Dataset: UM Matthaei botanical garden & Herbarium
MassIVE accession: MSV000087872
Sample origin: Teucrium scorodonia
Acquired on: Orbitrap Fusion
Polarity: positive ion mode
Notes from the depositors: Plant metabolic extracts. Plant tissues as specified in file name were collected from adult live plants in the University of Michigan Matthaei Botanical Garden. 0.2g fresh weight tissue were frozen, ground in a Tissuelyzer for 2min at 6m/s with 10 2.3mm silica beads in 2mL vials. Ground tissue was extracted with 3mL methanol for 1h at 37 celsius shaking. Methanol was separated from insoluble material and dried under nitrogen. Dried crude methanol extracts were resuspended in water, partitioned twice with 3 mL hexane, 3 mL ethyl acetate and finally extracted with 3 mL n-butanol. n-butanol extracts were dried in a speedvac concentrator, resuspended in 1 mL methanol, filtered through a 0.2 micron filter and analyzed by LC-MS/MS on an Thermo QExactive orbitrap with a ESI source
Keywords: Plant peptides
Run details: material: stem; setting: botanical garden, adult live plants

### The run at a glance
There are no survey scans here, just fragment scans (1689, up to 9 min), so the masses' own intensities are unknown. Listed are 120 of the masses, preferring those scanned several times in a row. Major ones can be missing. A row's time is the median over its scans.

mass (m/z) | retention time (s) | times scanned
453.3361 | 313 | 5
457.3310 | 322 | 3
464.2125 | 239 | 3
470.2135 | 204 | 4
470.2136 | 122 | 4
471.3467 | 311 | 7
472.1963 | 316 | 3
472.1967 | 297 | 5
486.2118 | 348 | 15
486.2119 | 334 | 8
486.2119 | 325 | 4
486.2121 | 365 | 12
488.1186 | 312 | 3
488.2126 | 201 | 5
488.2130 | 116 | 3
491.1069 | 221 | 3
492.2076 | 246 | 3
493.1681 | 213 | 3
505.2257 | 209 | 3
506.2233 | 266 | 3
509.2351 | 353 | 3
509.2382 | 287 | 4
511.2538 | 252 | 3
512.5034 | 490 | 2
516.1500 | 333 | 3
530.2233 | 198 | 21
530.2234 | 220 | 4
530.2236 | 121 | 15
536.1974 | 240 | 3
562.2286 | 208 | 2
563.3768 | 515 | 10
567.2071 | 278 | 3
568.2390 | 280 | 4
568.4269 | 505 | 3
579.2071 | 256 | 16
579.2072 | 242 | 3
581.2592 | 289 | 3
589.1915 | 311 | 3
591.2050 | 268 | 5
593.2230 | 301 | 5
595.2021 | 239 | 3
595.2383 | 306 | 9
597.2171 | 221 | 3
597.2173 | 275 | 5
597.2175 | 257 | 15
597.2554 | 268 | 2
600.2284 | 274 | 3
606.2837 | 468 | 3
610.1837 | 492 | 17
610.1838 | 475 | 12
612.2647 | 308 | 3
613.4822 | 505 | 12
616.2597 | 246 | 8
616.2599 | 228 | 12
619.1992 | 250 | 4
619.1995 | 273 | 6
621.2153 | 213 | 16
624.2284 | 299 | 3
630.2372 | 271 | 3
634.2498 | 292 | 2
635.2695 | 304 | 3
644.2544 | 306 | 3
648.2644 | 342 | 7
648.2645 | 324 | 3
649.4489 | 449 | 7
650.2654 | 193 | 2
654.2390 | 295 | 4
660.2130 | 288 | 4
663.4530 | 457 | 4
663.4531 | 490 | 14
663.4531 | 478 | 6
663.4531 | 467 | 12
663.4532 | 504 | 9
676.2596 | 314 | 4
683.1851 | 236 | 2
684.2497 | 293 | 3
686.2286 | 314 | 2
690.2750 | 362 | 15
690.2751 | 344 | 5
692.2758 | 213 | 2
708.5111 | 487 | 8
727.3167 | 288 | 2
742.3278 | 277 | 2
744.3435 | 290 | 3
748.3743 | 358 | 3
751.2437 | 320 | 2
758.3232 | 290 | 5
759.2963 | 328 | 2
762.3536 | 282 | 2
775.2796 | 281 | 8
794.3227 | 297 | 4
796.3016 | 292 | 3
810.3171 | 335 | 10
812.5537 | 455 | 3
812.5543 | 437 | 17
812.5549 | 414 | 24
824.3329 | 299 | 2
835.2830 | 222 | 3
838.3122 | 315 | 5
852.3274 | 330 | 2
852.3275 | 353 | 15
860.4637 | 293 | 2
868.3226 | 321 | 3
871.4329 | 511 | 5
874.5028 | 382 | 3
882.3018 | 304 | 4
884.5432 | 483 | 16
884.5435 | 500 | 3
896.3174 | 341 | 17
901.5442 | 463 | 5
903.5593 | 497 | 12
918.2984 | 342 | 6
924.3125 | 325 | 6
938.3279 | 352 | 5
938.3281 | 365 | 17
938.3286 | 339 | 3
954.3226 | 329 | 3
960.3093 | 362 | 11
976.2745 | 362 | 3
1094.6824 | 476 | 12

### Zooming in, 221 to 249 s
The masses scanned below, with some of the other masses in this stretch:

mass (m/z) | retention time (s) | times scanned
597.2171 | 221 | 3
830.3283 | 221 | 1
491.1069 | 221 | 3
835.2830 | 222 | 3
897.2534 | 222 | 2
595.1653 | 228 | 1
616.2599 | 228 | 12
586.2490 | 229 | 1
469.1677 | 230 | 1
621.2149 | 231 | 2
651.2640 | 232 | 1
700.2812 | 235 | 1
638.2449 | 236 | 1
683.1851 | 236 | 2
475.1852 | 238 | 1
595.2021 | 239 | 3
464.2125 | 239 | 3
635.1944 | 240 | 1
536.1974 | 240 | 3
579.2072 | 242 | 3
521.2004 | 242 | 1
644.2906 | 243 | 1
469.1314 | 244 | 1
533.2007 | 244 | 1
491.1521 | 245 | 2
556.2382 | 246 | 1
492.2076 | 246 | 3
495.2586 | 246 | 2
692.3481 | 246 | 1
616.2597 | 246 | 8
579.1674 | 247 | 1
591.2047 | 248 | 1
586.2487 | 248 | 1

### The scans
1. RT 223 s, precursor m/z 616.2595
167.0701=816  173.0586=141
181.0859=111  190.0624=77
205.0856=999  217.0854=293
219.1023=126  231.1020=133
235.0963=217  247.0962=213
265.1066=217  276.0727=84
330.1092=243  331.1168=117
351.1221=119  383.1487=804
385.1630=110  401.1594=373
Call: Likely formula C28H38O14 ([M+NH4]+, ion C28H42NO14+). Confidence 0.98.
Peaks: m/z 331.1168 C18H19O6+; m/z 330.1092 C18H18O6+•; m/z 276.0727 C10H14NO8+; m/z 265.1066 C14H17O5+; m/z 247.0962 C14H15O4+; m/z 235.0963 C13H15O4+; m/z 231.1020 C14H15O3+; m/z 219.1023 C13H15O3+; m/z 217.0854 C13H13O3+; m/z 205.0856 C12H13O3+; m/z 181.0859 C10H13O3+; m/z 167.0701 C9H11O3+

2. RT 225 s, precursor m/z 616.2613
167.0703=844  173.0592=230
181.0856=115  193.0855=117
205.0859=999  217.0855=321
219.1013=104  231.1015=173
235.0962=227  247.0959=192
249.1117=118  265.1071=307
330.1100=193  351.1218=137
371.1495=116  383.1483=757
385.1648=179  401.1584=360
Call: Likely formula C28H38O14 ([M+NH4]+, ion C28H42NO14+). Confidence 0.99.
Peaks: m/z 330.1100 C18H18O6+•; m/z 265.1071 C14H17O5+; m/z 249.1117 C14H17O4+; m/z 247.0959 C14H15O4+; m/z 235.0962 C13H15O4+; m/z 231.1015 C14H15O3+; m/z 219.1013 C13H15O3+; m/z 217.0855 C13H13O3+; m/z 205.0859 C12H13O3+; m/z 193.0855 C11H13O3+; m/z 181.0856 C10H13O3+; m/z 173.0592 C11H9O2+; m/z 167.0703 C9H11O3+

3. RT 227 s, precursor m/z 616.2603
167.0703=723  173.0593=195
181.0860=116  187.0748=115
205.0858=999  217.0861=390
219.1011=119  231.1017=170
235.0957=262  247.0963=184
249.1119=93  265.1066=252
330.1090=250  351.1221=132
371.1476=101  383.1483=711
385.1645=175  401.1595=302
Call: Likely formula C28H38O14 ([M+NH4]+, ion C28H42NO14+). Confidence 0.99.
Peaks: m/z 330.1090 C18H18O6+•; m/z 265.1066 C14H17O5+; m/z 249.1119 C14H17O4+; m/z 247.0963 C14H15O4+; m/z 235.0957 C13H15O4+; m/z 231.1017 C14H15O3+; m/z 219.1011 C13H15O3+; m/z 217.0861 C13H13O3+; m/z 205.0858 C12H13O3+; m/z 187.0748 C12H11O2+; m/z 181.0860 C10H13O3+; m/z 173.0593 C11H9O2+; m/z 167.0703 C9H11O3+

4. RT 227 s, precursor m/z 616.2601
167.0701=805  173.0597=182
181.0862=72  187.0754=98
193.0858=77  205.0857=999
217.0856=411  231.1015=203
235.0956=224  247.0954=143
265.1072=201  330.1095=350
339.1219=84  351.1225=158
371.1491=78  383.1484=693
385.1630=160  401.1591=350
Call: Likely formula C28H38O14 ([M+NH4]+, ion C28H42NO14+). Confidence 0.99.
Peaks: m/z 330.1095 C18H18O6+•; m/z 265.1072 C14H17O5+; m/z 235.0956 C13H15O4+; m/z 231.1015 C14H15O3+; m/z 217.0856 C13H13O3+; m/z 205.0857 C12H13O3+; m/z 193.0858 C11H13O3+; m/z 187.0754 C12H11O2+; m/z 181.0862 C10H13O3+; m/z 173.0597 C11H9O2+; m/z 167.0701 C9H11O3+

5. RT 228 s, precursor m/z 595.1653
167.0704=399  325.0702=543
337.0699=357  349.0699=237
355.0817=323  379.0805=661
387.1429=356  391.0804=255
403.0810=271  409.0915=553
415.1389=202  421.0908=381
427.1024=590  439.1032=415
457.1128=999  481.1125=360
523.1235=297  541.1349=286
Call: Formula C27H30O15, ion [M+H]+. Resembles Vicenin 2 (O=c1cc(-c2ccc(O)cc2)oc2c(C3OC(CO)C(O)C(O)C3O)c(O)c(C3OC(CO)C(O)C(O)C3O)c(O)c12) but not peak for peak; possibly an isomer.
Peaks: m/z 541.1349 C27H25O12+ (loss of 3 H2O); m/z 523.1235 C27H23O11+; m/z 481.1125 C25H21O10+; m/z 457.1128 C23H21O10+; m/z 427.1024 C22H19O9+; m/z 355.0817 C19H15O7+; m/z 337.0699 C19H13O6+; m/z 325.0702 C18H13O6+

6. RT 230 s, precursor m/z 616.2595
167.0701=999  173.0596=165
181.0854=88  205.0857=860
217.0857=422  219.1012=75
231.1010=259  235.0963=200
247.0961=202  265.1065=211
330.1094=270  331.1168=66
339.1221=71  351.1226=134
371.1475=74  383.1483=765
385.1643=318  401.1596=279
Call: Likely formula C28H38O14 ([M+NH4]+, ion C28H42NO14+). Confidence 0.99.
Peaks: m/z 331.1168 C18H19O6+; m/z 330.1094 C18H18O6+•; m/z 265.1065 C14H17O5+; m/z 247.0961 C14H15O4+; m/z 235.0963 C13H15O4+; m/z 231.1010 C14H15O3+; m/z 219.1012 C13H15O3+; m/z 217.0857 C13H13O3+; m/z 205.0857 C12H13O3+; m/z 181.0854 C10H13O3+; m/z 173.0596 C11H9O2+; m/z 167.0701 C9H11O3+

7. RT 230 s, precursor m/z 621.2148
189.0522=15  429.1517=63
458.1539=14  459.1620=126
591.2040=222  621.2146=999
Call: Elutes with scan 1, and the two masses fit one molecule, C28H38O14, as [M+NH4]+ there and [M+Na]+ here. The ion is then C28H38NaO14+.
Peaks: m/z 621.2146 precursor; m/z 591.2040 C27H36NaO13+ (loss of CH2O); m/z 459.1620 C22H28NaO9+; m/z 429.1517 C21H26NaO8+; m/z 189.0522 C9H10NaO3+
Ranked candidates for C28H38O14 [M+Na]+: COc1cc(C2OCC(O)(Cc3cc(OC)c(OC4OC(CO)C(O)C(O)C4O)c(OC)c3)C2CO)cc(OC)c1O (in silico) (8%); COc1cc(C2OC(c3cc(OC)c(OC4OC(CO)C(O)C(O)C4O)c(OC)c3)C(CO)C2CO)cc(OC)c1O (8%); none of these (84%)

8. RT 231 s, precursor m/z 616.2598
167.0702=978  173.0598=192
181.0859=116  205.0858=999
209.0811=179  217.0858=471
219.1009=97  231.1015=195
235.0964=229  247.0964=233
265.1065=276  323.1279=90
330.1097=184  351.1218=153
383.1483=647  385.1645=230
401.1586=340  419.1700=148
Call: Likely formula C28H38O14 ([M+NH4]+, ion C28H42NO14+). Confidence 0.98.
Peaks: m/z 419.1700 C22H27O8+; m/z 330.1097 C18H18O6+•; m/z 323.1279 C20H19O4+; m/z 265.1065 C14H17O5+; m/z 247.0964 C14H15O4+; m/z 235.0964 C13H15O4+; m/z 231.1015 C14H15O3+; m/z 219.1009 C13H15O3+; m/z 217.0858 C13H13O3+; m/z 209.0811 C11H13O4+; m/z 205.0858 C12H13O3+; m/z 181.0859 C10H13O3+; m/z 173.0598 C11H9O2+; m/z 167.0702 C9H11O3+

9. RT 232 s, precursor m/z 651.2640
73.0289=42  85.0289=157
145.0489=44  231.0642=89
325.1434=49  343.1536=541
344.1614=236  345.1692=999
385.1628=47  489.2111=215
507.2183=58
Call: Ion formula probably C32H43O14+. Confidence 0.81.
Peaks: m/z 489.2111 C26H33O9+; m/z 345.1692 C20H25O5+; m/z 344.1614 C20H24O5+•; m/z 343.1536 C20H23O5+; m/z 325.1434 C20H21O4+; m/z 145.0489 C6H9O4+; m/z 85.0289 C4H5O2+; m/z 73.0289 C3H5O2+

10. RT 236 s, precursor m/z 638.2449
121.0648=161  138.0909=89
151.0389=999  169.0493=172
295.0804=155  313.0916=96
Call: Ranked ion formulas (unconfirmed): C30H40NO14+, score 0.63. The first would be C30H36O14 as [M+NH4]+. Under C30H40NO14+: assigned ions: 313.0916 C14H17O8+, 295.0804 C14H15O7+, 169.0493 C8H9O4+, 151.0389 C8H7O3+, 121.0648 C8H9O+.

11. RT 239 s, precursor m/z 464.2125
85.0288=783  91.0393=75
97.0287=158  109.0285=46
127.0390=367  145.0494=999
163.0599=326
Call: Likely formula C20H30O11 ([M+NH4]+, ion C20H34NO11+). Confidence 1.00.
Peaks: m/z 163.0599 C6H11O5+; m/z 145.0494 C6H9O4+; m/z 127.0390 C6H7O3+; m/z 109.0285 C6H5O2+; m/z 97.0287 C5H5O2+; m/z 91.0393 C3H7O3+; m/z 85.0288 C4H5O2+
Ranked candidates for C20H30O11 [M+NH4]+: OCC1OC(OCC2OC(OCCc3ccccc3)C(O)C(O)C2O)C(O)C(O)C1O (13%); Phenethyl sophoroside, OCC1OC(OC2C(OCCc3ccccc3)OC(CO)C(O)C2O)C(O)C(O)C1O (7%); none of these (80%)

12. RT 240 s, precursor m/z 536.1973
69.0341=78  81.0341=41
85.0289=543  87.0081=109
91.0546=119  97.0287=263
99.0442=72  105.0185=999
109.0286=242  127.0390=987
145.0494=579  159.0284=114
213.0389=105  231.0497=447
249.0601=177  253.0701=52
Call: Likely formula C22H30O14 ([M+NH4]+, ion C22H34NO14+). Confidence 0.99.
Peaks: m/z 253.0701 C12H13O6+; m/z 249.0601 C9H13O8+; m/z 231.0497 C9H11O7+; m/z 213.0389 C9H9O6+; m/z 159.0284 C6H7O5+; m/z 145.0494 C6H9O4+; m/z 127.0390 C6H7O3+; m/z 109.0286 C6H5O2+; m/z 105.0185 C3H5O4+; m/z 99.0442 C5H7O2+; m/z 97.0287 C5H5O2+; m/z 91.0546 C7H7+; m/z 87.0081 C3H3O3+; m/z 85.0289 C4H5O2+; m/z 81.0341 C5H5O+; m/z 69.0341 C4H5O+

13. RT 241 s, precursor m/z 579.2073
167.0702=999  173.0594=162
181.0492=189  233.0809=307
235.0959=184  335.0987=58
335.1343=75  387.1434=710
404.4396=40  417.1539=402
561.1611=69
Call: Ion formula C28H35O13+; adduct and structure open. Confidence 1.00. Likely class: Lignan glycosides.
Peaks: m/z 417.1539 C22H25O8+; m/z 387.1434 C21H23O7+; m/z 335.1343 C14H23O9+; m/z 335.0987 C13H19O10+; m/z 235.0959 C13H15O4+; m/z 233.0809 C13H13O4+; m/z 181.0492 C9H9O4+; m/z 173.0594 C11H9O2+; m/z 167.0702 C9H11O3+
Ranked candidates for C28H36O14 [M+H-H2O]+: COc1cc(C2OCC3(OC4OC(CO)C(O)C(O)C4O)C(c4cc(OC)c(O)c(OC)c4)OCC23)cc(OC)c1O (15%); none of these (85%)

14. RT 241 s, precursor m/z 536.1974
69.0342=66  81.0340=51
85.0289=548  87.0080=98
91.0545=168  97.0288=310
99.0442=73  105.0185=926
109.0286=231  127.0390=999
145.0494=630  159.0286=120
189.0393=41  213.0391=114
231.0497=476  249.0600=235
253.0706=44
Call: Likely formula C22H30O14 ([M+NH4]+, ion C22H34NO14+). Confidence 0.99.
Peaks: m/z 253.0706 C12H13O6+; m/z 249.0600 C9H13O8+; m/z 231.0497 C9H11O7+; m/z 213.0391 C9H9O6+; m/z 189.0393 C7H9O6+; m/z 159.0286 C6H7O5+; m/z 145.0494 C6H9O4+; m/z 127.0390 C6H7O3+; m/z 109.0286 C6H5O2+; m/z 105.0185 C3H5O4+; m/z 99.0442 C5H7O2+; m/z 97.0288 C5H5O2+; m/z 91.0545 C7H7+; m/z 87.0080 C3H3O3+; m/z 85.0289 C4H5O2+; m/z 81.0340 C5H5O+; m/z 69.0342 C4H5O+

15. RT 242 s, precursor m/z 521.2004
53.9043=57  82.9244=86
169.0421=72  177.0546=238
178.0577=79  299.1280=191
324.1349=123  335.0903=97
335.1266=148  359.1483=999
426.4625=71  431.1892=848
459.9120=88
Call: Ion formula probably C26H33O11+. This scan alone may not settle the call. Confidence 0.89.
Peaks: m/z 359.1483 C20H23O6+; m/z 324.1349 C20H20O4+•; m/z 299.1280 C18H19O4+; m/z 177.0546 C10H9O3+

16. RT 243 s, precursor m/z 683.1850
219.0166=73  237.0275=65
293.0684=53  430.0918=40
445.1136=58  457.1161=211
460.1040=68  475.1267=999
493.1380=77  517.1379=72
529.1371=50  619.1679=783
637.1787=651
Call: Precursor loses CH2O2 to 637.1787, CH2O2 + H2O to 619.1679.

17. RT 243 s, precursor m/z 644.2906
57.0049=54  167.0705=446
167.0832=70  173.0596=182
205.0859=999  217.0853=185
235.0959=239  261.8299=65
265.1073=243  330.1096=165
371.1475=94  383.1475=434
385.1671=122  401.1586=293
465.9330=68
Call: Likely formula C30H42O14 ([M+NH4]+, ion C30H46NO14+). This scan alone may not settle the call. Confidence 0.81.
Peaks: m/z 330.1096 C18H18O6+•; m/z 265.1073 C14H17O5+; m/z 235.0959 C13H15O4+; m/z 217.0853 C13H13O3+; m/z 205.0859 C12H13O3+; m/z 173.0596 C11H9O2+; m/z 167.0705 C9H11O3+

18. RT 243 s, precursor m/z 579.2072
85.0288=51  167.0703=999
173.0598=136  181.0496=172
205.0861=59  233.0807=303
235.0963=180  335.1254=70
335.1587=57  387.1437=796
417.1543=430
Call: Ion formula C28H35O13+; adduct and structure open. Confidence 1.00. Likely class: Lignan glycosides.
Peaks: m/z 417.1543 C22H25O8+; m/z 387.1437 C21H23O7+; m/z 235.0963 C13H15O4+; m/z 233.0807 C13H13O4+; m/z 205.0861 C12H13O3+; m/z 181.0496 C9H9O4+; m/z 173.0598 C11H9O2+; m/z 167.0703 C9H11O3+; m/z 85.0288 C4H5O2+

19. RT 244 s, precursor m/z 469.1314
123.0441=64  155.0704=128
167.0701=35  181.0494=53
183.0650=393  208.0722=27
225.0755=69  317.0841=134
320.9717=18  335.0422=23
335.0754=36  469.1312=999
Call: Likely formula C19H26O12 ([M+Na]+, ion C19H26NaO12+). Confidence 0.97.
Peaks: m/z 469.1312 precursor; m/z 317.0841 C11H18NaO9+; m/z 225.0755 C11H13O5+; m/z 183.0650 C9H11O4+; m/z 181.0494 C9H9O4+; m/z 167.0701 C9H11O3+; m/z 155.0704 C8H11O3+; m/z 123.0441 C7H7O2+

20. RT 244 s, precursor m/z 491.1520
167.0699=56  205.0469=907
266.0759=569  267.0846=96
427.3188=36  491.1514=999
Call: Likely formula C22H28O11 ([M+Na]+, ion C22H28NaO11+). Confidence 0.98.
Peaks: m/z 491.1514 precursor; m/z 267.0846 C11H16NaO6+; m/z 266.0759 C11H15NaO6+•; m/z 205.0469 C9H10NaO4+; m/z 167.0699 C9H11O3+
Ranked candidates for C22H28O11 [M+Na]+: COc1cc(C(=O)C(CO)Oc2c(OC)cc(C(O)C(O)CO)cc2OC)cc(OC)c1O (in silico) (19%); none of these (81%)

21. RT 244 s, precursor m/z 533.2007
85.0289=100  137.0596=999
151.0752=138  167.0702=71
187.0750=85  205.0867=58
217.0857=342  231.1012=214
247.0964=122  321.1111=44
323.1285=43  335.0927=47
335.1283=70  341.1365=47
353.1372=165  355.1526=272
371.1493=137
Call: Ion formula C27H33O11+; adduct and structure open. Confidence 0.99.
Peaks: m/z 371.1493 C21H23O6+; m/z 355.1526 C21H23O5+; m/z 353.1372 C21H21O5+; m/z 335.1283 C21H19O4+; m/z 323.1285 C20H19O4+; m/z 321.1111 C20H17O4+; m/z 247.0964 C14H15O4+; m/z 231.1012 C14H15O3+; m/z 217.0857 C13H13O3+; m/z 205.0867 C12H13O3+; m/z 187.0750 C12H11O2+; m/z 167.0702 C9H11O3+; m/z 151.0752 C9H11O2+; m/z 137.0596 C8H9O2+; m/z 85.0289 C4H5O2+

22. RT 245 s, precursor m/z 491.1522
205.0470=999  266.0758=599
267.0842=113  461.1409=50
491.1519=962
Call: Likely formula C22H28O11 ([M+Na]+, ion C22H28NaO11+). Confidence 0.98.
Peaks: m/z 491.1519 precursor; m/z 461.1409 C21H26NaO10+ (loss of CH2O); m/z 267.0842 C11H16NaO6+; m/z 266.0758 C11H15NaO6+•; m/z 205.0470 C9H10NaO4+
Ranked candidates for C22H28O11 [M+Na]+: COc1cc(C(=O)C(CO)Oc2c(OC)cc(C(O)C(O)CO)cc2OC)cc(OC)c1O (in silico) (19%); none of these (81%)

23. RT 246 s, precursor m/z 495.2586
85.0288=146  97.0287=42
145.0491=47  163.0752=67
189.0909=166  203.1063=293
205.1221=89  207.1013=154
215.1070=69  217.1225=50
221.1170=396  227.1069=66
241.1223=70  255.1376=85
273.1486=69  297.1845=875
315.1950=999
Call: Ion formula C26H39O9+; adduct and structure open. Confidence 0.96.
Peaks: m/z 315.1950 C20H27O3+; m/z 297.1845 C20H25O2+; m/z 273.1486 C17H21O3+; m/z 255.1376 C17H19O2+; m/z 241.1223 C16H17O2+; m/z 227.1069 C15H15O2+; m/z 221.1170 C13H17O3+; m/z 217.1225 C14H17O2+; m/z 215.1070 C14H15O2+; m/z 207.1013 C12H15O3+; m/z 205.1221 C13H17O2+; m/z 203.1063 C13H15O2+; m/z 189.0909 C12H13O2+; m/z 163.0752 C10H11O2+; m/z 145.0491 C6H9O4+; m/z 97.0287 C5H5O2+; m/z 85.0288 C4H5O2+

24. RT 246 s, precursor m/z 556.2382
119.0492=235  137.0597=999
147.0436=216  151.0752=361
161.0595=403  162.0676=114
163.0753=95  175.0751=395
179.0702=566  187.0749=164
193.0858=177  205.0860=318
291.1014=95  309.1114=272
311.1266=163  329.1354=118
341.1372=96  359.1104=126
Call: Tentatively COc1cc(C(OC2OC(CO)C(O)C(O)C2O)C(CO)Oc2ccc(C=CCO)cc2OC)ccc1O or a related isomer (C26H34O12, [M+NH4]+). Confidence 0.53.
Peaks: m/z 291.1014 C19H15O3+; m/z 205.0860 C12H13O3+; m/z 193.0858 C11H13O3+; m/z 187.0749 C12H11O2+; m/z 179.0702 C10H11O3+; m/z 175.0751 C11H11O2+; m/z 163.0753 C10H11O2+; m/z 162.0676 C10H10O2+•; m/z 161.0595 C10H9O2+; m/z 151.0752 C9H11O2+; m/z 147.0436 C9H7O2+; m/z 137.0597 C8H9O2+; m/z 119.0492 C8H7O+

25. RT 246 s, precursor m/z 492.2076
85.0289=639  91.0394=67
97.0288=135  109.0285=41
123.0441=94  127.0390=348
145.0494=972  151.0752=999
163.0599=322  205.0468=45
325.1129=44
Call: [M+NH4]+ of C21H30O12; probably C=CCc1ccc(OC2OC(COC3OC(CO)C(O)C(O)C3O)C(O)C(O)C2O)c(O)c1 or a near isomer. Confidence 0.82.
Peaks: m/z 325.1129 C12H21O10+; m/z 163.0599 C6H11O5+; m/z 151.0752 C9H11O2+; m/z 145.0494 C6H9O4+; m/z 127.0390 C6H7O3+; m/z 123.0441 C7H7O2+; m/z 109.0285 C6H5O2+; m/z 97.0288 C5H5O2+; m/z 91.0394 C3H7O3+; m/z 85.0289 C4H5O2+

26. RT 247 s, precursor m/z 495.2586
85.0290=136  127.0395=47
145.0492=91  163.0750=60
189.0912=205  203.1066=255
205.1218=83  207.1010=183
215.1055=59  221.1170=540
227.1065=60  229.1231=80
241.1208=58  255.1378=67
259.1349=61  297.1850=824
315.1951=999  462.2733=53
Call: Ion formula C26H39O9+; adduct and structure open. Confidence 0.96.
Peaks: m/z 315.1951 C20H27O3+; m/z 297.1850 C20H25O2+; m/z 255.1378 C17H19O2+; m/z 229.1231 C15H17O2+; m/z 227.1065 C15H15O2+; m/z 221.1170 C13H17O3+; m/z 207.1010 C12H15O3+; m/z 205.1218 C13H17O2+; m/z 203.1066 C13H15O2+; m/z 189.0912 C12H13O2+; m/z 163.0750 C10H11O2+; m/z 145.0492 C6H9O4+; m/z 127.0395 C6H7O3+; m/z 85.0290 C4H5O2+

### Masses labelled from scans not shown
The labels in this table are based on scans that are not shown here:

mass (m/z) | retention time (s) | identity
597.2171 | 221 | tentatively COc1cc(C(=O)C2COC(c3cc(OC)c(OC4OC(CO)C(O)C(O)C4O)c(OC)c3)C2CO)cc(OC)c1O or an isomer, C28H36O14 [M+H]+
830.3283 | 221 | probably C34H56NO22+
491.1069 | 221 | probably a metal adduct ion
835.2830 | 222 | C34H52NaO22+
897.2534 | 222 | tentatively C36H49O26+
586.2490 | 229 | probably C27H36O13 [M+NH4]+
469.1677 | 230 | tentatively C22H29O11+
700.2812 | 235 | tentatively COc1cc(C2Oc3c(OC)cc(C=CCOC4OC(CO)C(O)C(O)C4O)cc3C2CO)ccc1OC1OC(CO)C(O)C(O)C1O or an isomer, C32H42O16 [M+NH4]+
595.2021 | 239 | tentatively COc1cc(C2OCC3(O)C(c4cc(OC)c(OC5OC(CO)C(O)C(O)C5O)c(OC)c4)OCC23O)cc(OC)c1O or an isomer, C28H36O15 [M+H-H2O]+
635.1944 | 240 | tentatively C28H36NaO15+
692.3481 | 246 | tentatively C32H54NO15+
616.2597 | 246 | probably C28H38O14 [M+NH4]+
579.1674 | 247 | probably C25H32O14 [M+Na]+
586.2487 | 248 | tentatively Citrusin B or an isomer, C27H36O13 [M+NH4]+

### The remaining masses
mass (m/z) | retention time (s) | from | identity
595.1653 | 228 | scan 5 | tentatively Vicenin 2 or an isomer, C27H30O15 [M+H]+
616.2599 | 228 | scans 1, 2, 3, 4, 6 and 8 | probably C28H38O14 [M+NH4]+
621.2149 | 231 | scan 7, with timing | probably [M+Na]+ of the molecule that gives 616.2599 (C28H38O14)
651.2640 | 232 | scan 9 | tentatively C32H43O14+
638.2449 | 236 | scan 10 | unknown
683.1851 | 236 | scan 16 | unknown
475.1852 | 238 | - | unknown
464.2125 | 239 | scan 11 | probably C20H30O11 [M+NH4]+
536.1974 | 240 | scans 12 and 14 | probably C22H30O14 [M+NH4]+
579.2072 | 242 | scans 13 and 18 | C28H35O13+
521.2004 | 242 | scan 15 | tentatively C26H33O11+
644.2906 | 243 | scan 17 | probably C30H42O14 [M+NH4]+
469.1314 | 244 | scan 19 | probably C19H26O12 [M+Na]+
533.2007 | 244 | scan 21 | C27H33O11+
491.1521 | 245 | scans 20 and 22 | probably C22H28O11 [M+Na]+
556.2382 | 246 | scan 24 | tentatively COc1cc(C(OC2OC(CO)C(O)C(O)C2O)C(CO)Oc2ccc(C=CCO)cc2OC)ccc1O or an isomer, C26H34O12 [M+NH4]+
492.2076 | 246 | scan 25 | likely C=CCc1ccc(OC2OC(COC3OC(CO)C(O)C(O)C3O)C(O)C(O)C2O)c(O)c1 or an isomer, C21H30O12 [M+NH4]+
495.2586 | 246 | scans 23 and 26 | C26H39O9+
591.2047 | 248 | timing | probably [M+Na]+ of the molecule that gives 586.2487 (tentatively Citrusin B or an isomer)

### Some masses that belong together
- At 228 s, 2 masses probably come from one molecule, C28H38O14: 616.2599 [M+NH4]+ and 621.2149 [M+Na]+.
- At 248 s, 2 masses probably come from one molecule, tentatively Citrusin B or an isomer (C27H36O13): 586.2487 [M+NH4]+ and 591.2047 [M+Na]+.